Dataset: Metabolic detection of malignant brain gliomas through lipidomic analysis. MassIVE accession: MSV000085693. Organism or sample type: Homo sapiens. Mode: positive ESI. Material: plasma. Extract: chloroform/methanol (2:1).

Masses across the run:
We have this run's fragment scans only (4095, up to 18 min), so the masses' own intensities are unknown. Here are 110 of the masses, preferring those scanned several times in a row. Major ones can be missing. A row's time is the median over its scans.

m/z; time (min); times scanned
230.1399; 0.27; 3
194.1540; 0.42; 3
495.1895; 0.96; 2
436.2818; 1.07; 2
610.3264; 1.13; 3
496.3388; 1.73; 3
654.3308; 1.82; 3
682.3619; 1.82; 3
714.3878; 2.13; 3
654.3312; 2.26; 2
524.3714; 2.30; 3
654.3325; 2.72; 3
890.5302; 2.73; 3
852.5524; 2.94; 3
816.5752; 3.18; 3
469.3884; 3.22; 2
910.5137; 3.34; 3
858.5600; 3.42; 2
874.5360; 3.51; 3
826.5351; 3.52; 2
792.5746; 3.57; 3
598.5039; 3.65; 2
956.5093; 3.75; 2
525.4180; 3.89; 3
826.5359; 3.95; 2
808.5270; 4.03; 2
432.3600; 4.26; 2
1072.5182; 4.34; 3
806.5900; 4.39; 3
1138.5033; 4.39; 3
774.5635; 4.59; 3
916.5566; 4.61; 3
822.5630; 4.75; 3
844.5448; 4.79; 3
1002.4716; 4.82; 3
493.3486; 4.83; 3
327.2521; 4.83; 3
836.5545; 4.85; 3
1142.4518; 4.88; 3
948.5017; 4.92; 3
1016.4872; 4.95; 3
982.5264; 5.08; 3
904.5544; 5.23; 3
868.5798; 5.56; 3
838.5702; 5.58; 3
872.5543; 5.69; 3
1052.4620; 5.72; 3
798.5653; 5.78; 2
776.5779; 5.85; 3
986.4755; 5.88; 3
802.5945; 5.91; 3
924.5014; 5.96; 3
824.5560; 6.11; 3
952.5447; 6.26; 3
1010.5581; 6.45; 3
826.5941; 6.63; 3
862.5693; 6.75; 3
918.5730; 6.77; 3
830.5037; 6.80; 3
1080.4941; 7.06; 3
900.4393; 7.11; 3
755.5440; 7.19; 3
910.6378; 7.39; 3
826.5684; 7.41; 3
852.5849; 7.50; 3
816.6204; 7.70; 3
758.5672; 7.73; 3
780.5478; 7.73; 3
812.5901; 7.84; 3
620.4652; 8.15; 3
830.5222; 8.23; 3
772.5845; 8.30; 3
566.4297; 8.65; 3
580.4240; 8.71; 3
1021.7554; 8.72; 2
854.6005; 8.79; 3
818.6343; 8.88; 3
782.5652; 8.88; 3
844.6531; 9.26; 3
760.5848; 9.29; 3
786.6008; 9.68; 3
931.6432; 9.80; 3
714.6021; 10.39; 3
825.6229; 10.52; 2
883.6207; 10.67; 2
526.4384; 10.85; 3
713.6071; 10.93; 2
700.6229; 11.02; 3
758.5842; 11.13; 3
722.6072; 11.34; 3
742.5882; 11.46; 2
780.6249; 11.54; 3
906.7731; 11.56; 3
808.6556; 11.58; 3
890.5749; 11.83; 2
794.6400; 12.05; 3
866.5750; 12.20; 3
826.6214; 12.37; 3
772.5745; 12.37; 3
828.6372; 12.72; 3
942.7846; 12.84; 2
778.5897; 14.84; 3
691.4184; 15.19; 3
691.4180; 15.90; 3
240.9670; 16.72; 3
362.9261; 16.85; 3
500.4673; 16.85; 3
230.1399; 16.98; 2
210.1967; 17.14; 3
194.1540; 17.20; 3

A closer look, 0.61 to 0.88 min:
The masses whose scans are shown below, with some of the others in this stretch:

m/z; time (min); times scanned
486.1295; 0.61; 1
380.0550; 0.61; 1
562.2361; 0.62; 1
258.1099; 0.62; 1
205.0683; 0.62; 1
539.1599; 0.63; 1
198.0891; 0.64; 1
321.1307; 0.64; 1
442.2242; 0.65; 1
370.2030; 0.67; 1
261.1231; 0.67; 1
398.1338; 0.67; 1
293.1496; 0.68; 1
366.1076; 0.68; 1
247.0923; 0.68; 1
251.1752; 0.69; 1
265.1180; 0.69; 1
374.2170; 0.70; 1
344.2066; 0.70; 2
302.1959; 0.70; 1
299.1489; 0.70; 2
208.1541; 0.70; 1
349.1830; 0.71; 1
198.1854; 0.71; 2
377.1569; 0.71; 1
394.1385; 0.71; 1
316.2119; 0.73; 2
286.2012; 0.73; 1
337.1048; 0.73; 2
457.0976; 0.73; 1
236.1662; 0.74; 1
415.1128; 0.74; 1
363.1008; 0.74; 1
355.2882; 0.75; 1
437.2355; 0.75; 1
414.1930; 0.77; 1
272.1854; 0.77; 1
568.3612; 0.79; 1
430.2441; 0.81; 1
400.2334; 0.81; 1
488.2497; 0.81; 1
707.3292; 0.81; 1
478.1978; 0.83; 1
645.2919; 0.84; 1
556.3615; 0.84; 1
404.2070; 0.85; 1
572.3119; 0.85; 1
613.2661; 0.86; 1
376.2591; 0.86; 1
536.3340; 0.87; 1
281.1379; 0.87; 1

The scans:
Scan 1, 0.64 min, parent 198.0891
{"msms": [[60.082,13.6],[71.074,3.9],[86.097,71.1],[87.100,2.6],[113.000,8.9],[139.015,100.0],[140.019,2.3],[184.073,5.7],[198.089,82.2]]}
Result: Composition C6H17NO4P+; not identified further.
Fragment ions:
- 60.082 C3H10N+
- 86.097 C5H12N+
- 113.000 CH6O4P+ loss of C5H11N
- 139.015 C3H8O4P+ loss of C3H9N
- 198.089 C6H17NO4P+ (precursor)

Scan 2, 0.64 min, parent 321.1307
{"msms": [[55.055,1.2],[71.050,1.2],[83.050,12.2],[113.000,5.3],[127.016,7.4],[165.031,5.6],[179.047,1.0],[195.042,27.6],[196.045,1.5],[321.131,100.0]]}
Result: C15H22NaO6+; most likely C15H22O6 as [M+Na]+. No structure assigned. This ion alone may not settle the call.
Fragment ions:
- 55.055 C4H7+
- 71.050 C4H7O+
- 83.050 C5H7O+
- 127.016 C7H4NaO+
- 321.131 C15H22NaO6+ (precursor)

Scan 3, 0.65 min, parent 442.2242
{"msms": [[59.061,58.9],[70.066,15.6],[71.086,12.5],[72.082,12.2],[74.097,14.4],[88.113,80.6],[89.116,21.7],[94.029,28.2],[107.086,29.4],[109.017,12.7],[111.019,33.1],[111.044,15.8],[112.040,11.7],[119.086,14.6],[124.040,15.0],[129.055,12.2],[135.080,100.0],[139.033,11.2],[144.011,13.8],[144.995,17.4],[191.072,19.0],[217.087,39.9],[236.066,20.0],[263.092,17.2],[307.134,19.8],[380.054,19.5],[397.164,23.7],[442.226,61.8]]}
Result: Small ions: 119.086 C9H11+, 112.040 C5H6NO2+, 111.019 C4H3N2O2+, 107.086 C8H11+, 88.113 C5H14N+, 74.097 C4H12N+, 72.082 C4H10N+, 71.086 C5H11+, 70.066 C4H8N+, 59.061 C2H7N2+.

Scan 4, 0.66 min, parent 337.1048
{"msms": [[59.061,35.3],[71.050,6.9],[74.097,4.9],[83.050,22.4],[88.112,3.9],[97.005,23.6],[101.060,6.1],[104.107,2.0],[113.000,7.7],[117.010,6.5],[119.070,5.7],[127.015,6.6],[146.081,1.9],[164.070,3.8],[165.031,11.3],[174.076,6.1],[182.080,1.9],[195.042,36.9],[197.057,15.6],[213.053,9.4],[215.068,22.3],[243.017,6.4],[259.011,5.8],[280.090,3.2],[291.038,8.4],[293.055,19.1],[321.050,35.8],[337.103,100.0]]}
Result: Small ions: 146.081 C6H12NO3+, 119.070 C5H11O3+, 104.107 C5H14NO+, 101.060 C5H9O2+, 88.112 C5H14N+, 74.097 C4H12N+, 59.061 C2H7N2+.

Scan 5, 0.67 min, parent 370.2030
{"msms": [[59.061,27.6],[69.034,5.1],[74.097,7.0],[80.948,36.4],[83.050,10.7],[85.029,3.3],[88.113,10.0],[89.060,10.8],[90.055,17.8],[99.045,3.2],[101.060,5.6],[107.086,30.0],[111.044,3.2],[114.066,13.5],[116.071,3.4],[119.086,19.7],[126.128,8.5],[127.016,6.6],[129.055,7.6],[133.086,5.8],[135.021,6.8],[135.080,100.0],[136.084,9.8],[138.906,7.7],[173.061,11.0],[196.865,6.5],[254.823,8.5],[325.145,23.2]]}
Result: Tentative composition C22H28NO4+.
Fragment ions:
- 69.034 C4H5O+
- 74.097 C4H12N+
- 83.050 C5H7O+
- 88.113 C5H14N+
- 90.055 C3H8NO2+
- 101.060 C5H9O2+
- 107.086 C8H11+
- 119.086 C9H11+
- 126.128 C8H16N+
- 129.055 C6H9O3+
- 135.080 C9H11O+
- 173.061 C11H9O2+
- 325.145 C20H21O4+ loss of C2H7N

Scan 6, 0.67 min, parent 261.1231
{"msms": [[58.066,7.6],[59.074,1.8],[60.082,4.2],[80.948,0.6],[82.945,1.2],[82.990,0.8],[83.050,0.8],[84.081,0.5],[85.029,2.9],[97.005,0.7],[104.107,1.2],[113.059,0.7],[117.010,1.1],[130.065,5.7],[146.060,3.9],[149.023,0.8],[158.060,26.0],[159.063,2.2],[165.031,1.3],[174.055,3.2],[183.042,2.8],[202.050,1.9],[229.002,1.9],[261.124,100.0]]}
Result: Tentative composition C14H17N2O3+.
Fragment ions:
- 58.066 C3H8N+
- 60.082 C3H10N+
- 85.029 C4H5O2+
- 130.065 C9H8N+
- 146.060 C9H8NO+
- 158.060 C10H8NO+
- 174.055 C10H8NO2+ loss of C4H9NO
- 202.050 C11H8NO3+ loss of C3H9N
- 261.124 C14H17N2O3+ (precursor)

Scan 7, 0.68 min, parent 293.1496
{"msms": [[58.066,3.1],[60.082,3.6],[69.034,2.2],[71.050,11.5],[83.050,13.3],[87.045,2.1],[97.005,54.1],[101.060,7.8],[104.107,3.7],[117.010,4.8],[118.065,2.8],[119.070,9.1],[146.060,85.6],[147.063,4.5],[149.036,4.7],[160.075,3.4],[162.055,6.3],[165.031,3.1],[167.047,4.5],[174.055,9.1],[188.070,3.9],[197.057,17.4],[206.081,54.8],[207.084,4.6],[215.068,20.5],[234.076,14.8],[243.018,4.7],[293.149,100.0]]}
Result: Likely calcium adduct ion: CaC9H25N4O4+.

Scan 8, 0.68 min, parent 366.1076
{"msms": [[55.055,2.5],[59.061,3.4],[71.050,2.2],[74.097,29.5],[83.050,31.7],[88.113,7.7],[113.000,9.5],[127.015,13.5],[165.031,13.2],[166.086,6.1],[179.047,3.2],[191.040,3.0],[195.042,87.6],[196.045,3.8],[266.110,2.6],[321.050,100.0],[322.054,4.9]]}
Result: Neutral losses: C2H7N to 321.050. Small ions: 88.113 C5H14N+, 83.050 C5H7O+, 74.097 C4H12N+.

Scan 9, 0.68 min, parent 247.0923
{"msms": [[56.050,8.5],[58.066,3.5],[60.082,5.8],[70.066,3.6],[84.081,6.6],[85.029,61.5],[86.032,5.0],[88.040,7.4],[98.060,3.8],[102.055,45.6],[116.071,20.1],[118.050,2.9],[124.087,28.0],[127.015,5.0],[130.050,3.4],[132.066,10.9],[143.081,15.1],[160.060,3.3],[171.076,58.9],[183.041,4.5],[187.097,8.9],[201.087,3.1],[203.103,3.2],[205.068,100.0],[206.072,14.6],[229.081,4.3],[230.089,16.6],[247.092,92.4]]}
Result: Tentative composition C9H15N2O6+. The call may need more than this one scan.
Fragment ions:
- 56.050 C3H6N+
- 60.082 C3H10N+
- 84.081 C5H10N+
- 85.029 C4H5O2+
- 88.040 C3H6NO2+
- 102.055 C4H8NO2+
- 116.071 C5H10NO2+
- 132.066 C5H10NO3+
- 143.081 C6H11N2O2+
- 171.076 C7H11N2O3+ loss of C2H4O3
- 183.041 C7H7N2O4+
- 230.089 C9H14N2O5+•
- 247.092 C9H15N2O6+ (precursor)

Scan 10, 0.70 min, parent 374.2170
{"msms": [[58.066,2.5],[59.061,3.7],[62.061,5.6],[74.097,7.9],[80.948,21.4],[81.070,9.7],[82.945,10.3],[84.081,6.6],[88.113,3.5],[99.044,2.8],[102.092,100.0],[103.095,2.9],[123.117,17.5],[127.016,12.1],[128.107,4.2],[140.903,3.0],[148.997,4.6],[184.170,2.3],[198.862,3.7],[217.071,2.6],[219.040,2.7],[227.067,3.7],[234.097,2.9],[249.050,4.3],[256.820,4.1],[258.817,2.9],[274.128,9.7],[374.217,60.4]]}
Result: C18H32NO7+; most likely C18H31NO7 as [M+H]+. No structure assigned.
Fragment ions:
- 62.061 C2H8NO+
- 74.097 C4H12N+
- 81.070 C6H9+
- 84.081 C5H10N+
- 102.092 C5H12NO+
- 123.117 C9H15+
- 128.107 C7H14NO+
- 274.128 C12H20NO6+
- 374.217 C18H32NO7+ (precursor)

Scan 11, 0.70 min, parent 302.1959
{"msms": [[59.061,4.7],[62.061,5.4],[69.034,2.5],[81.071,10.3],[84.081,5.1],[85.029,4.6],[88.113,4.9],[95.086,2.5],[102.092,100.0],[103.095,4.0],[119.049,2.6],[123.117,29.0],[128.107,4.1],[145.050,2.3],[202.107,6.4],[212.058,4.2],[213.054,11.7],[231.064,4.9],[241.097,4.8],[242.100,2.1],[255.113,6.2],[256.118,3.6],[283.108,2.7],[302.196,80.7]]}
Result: Tentatively CC1(C)CC(OC(=O)CCC(=O)O)CC(C)(C)N1CCO (C15H27NO5, [M+H]+).
Fragment ions:
- 62.061 C2H8NO+
- 81.071 C6H9+
- 84.081 C5H10N+
- 85.029 C4H5O2+
- 88.113 C5H14N+
- 102.092 C5H12NO+
- 123.117 C9H15+
- 128.107 C7H14NO+
- 202.107 C9H16NO4+
- 302.196 C15H28NO5+ (precursor)
Chance of each structure for C15H27NO5 [M+H]+:
- CC1(C)CC(OC(=O)CCC(=O)O)CC(C)(C)N1CCO (61%)
- CC1(C)CC(O)CC(C)(C)N1CCOC(=O)CCC(=O)O (5%)
- CCON1C(C)(C)CC(OC(=O)CCC(=O)O)CC1(C)C (4%)
- CC(O)N1C(C)(C)CC(OC(=O)CCC(=O)O)CC1(C)C (3%)
- not listed (27%)

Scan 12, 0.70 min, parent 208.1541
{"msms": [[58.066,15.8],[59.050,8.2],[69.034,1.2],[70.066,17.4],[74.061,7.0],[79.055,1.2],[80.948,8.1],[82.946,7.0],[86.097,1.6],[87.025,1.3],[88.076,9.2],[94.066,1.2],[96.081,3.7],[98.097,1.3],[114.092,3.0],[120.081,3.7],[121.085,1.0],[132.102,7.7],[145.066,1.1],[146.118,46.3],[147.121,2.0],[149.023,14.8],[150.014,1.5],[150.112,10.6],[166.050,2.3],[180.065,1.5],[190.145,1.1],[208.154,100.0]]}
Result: C9H22NO4+; most likely C9H21NO4 as [M+H]+. No structure assigned.
Fragment ions:
- 58.066 C3H8N+
- 59.050 C3H7O+
- 70.066 C4H8N+
- 74.061 C3H8NO+
- 88.076 C4H10NO+
- 96.081 C6H10N+
- 114.092 C6H12NO+
- 120.081 C8H10N+
- 132.102 C6H14NO2+ loss of C3H8O2
- 146.118 C7H16NO2+ loss of C2H6O2
- 150.112 C6H16NO3+ loss of C3H6O
- 208.154 C9H22NO4+ (precursor)

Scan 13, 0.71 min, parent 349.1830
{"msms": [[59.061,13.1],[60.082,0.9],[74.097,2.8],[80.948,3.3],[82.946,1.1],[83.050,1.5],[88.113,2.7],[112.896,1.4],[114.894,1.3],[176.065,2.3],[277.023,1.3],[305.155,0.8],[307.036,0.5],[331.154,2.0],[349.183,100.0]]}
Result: Small ions: 88.113 C5H14N+, 83.050 C5H7O+, 74.097 C4H12N+, 60.082 C3H10N+, 59.061 C2H7N2+.

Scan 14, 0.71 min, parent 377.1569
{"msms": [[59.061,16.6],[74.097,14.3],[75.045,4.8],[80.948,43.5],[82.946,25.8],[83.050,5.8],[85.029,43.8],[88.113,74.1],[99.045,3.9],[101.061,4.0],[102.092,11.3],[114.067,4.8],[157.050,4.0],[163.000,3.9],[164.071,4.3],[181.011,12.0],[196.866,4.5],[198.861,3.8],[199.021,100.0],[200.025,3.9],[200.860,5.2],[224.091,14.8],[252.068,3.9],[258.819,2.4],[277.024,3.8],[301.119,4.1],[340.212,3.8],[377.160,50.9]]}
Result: Small ions: 88.113 C5H14N+, 85.029 C4H5O2+, 83.050 C5H7O+, 74.097 C4H12N+, 59.061 C2H7N2+.

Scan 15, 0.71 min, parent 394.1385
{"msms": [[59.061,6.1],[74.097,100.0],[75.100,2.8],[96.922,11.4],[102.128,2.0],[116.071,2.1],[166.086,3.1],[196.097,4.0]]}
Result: Small ions: 74.097 C4H12N+, 59.061 C2H7N2+. Ranked ion formulas (unconfirmed): C21H20N3O5+ 0.33; C19H19F3N3O3+ 0.16.

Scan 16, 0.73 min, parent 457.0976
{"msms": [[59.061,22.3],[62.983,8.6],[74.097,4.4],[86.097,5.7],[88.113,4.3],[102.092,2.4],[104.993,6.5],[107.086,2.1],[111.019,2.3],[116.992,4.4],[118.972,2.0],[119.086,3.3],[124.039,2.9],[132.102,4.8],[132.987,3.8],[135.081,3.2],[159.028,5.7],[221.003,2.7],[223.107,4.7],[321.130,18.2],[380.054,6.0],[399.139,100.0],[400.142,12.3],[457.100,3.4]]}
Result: Small ions: 86.097 C5H12N+, 59.061 C2H7N2+.

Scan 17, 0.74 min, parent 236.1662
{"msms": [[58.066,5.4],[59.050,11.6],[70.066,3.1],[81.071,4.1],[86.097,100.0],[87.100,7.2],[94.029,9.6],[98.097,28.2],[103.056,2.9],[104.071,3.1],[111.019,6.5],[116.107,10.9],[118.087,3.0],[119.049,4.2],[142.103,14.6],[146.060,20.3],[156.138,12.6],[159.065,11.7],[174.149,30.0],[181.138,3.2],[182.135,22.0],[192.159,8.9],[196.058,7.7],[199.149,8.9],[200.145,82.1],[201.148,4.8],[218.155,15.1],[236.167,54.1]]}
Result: Neutral losses: 2 H2O to 200.145, 3 H2O to 182.135. Small ions: 98.097 C6H12N+, 86.097 C5H12N+, 59.050 C3H7O+, 58.066 C3H8N+.

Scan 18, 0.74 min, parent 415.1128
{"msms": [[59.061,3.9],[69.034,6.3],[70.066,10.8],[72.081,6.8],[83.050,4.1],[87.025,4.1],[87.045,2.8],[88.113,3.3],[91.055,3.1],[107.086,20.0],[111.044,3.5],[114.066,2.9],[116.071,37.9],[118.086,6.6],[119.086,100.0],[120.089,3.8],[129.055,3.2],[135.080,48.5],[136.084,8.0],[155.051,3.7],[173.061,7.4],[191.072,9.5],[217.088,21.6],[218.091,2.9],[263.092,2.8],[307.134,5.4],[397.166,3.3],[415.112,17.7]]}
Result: Small ions: 119.086 C9H11+, 118.086 C5H12NO2+, 116.071 C5H10NO2+, 107.086 C8H11+, 72.081 C4H10N+, 70.066 C4H8N+, 69.034 C4H5O+. Ranked ion formulas (unconfirmed): C20H19N2O8+ 0.48. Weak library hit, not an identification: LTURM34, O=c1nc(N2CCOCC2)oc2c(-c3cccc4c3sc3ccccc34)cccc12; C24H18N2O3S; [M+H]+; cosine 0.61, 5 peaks.

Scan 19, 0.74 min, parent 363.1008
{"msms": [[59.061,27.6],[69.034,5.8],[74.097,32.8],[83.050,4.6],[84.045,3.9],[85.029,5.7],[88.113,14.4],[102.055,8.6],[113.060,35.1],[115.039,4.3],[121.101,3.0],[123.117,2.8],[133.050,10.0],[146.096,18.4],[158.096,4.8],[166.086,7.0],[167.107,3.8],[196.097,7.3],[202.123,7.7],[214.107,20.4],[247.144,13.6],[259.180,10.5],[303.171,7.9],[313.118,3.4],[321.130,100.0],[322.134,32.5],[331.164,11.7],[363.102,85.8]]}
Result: Small ions: 146.096 C10H12N+, 102.055 C4H8NO2+, 88.113 C5H14N+, 85.029 C4H5O2+, 74.097 C4H12N+, 69.034 C4H5O+, 59.061 C2H7N2+.

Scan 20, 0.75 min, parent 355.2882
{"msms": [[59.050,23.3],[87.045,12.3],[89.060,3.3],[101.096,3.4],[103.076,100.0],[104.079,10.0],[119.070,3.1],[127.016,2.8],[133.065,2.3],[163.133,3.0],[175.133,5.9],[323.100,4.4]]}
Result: Small ions: 87.045 C4H7O2+, 59.050 C3H7O+.

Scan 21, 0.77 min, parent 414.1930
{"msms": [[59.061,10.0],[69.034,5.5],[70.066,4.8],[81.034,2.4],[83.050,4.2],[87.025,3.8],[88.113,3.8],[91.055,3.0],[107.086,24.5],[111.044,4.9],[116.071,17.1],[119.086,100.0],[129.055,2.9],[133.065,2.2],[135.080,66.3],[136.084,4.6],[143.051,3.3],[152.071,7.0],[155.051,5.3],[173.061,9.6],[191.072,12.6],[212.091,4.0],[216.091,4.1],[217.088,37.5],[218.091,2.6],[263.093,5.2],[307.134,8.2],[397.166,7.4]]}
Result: Small ions: 119.086 C9H11+, 116.071 C5H10NO2+, 107.086 C8H11+, 69.034 C4H5O+, 59.061 C2H7N2+.

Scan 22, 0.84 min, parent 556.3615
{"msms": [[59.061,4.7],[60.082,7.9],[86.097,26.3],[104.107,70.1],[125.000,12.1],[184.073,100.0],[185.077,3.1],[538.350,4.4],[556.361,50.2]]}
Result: A weak lead: LPC 18:0;O2, C26H54NO9P, [M+H]+.
Fragment ions:
- 60.082 C3H10N+
- 86.097 C5H12N+
- 104.107 C5H14NO+
- 125.000 C2H6O4P+
- 538.350 C26H53NO8P+ loss of H2O
- 556.361 C26H55NO9P+ (precursor)

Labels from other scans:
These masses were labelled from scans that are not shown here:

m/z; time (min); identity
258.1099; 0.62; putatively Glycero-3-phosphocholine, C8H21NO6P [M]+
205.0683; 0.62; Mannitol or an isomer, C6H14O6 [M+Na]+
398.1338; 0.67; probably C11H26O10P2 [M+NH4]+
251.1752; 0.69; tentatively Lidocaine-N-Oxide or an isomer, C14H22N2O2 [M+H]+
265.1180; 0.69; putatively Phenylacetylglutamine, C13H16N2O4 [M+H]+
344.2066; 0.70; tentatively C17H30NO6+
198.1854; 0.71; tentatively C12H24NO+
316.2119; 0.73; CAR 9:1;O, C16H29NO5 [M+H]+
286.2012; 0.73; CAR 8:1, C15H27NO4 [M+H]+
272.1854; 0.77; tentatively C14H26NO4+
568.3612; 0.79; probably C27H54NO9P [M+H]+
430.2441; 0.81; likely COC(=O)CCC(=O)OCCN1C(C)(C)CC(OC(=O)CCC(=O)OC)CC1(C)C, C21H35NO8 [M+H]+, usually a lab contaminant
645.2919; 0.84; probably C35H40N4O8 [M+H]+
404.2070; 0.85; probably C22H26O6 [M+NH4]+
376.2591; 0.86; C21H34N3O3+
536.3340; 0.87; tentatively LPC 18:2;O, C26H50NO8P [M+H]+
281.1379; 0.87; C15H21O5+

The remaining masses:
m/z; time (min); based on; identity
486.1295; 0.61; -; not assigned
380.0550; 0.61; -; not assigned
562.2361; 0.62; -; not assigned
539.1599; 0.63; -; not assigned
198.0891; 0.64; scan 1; C6H17NO4P+
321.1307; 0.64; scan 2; probably C15H22O6 [M+Na]+
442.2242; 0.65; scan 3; not assigned
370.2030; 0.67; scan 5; tentatively C22H28NO4+
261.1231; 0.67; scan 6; tentatively C14H17N2O3+
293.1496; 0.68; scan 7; probably a calcium adduct ion
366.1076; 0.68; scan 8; not assigned
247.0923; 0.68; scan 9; tentatively C9H15N2O6+
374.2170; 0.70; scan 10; probably C18H31NO7 [M+H]+
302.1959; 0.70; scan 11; tentatively CC1(C)CC(OC(=O)CCC(=O)O)CC(C)(C)N1CCO, C15H27NO5 [M+H]+, usually a lab contaminant
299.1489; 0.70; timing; probably [M+H]+ of the molecule that gives 321.1307 (C15H22O6)
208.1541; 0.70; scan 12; probably C9H21NO4 [M+H]+
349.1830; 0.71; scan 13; not assigned
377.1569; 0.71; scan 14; not assigned
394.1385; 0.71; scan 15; not assigned
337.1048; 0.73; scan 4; not assigned
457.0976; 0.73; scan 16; not assigned
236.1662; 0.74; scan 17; not assigned
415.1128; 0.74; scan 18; not assigned
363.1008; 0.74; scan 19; not assigned
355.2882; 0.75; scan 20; not assigned
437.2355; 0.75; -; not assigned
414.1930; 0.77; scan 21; not assigned
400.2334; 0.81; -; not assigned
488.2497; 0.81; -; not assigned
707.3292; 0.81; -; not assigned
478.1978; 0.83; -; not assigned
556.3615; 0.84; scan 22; tentatively LPC 18:0;O2, C26H54NO9P [M+H]+
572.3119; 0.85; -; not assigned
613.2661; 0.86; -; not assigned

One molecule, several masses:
- At 0.64 min, 2 masses probably come from one molecule, C15H22O6: 321.1307 [M+Na]+ and 299.1489 [M+H]+.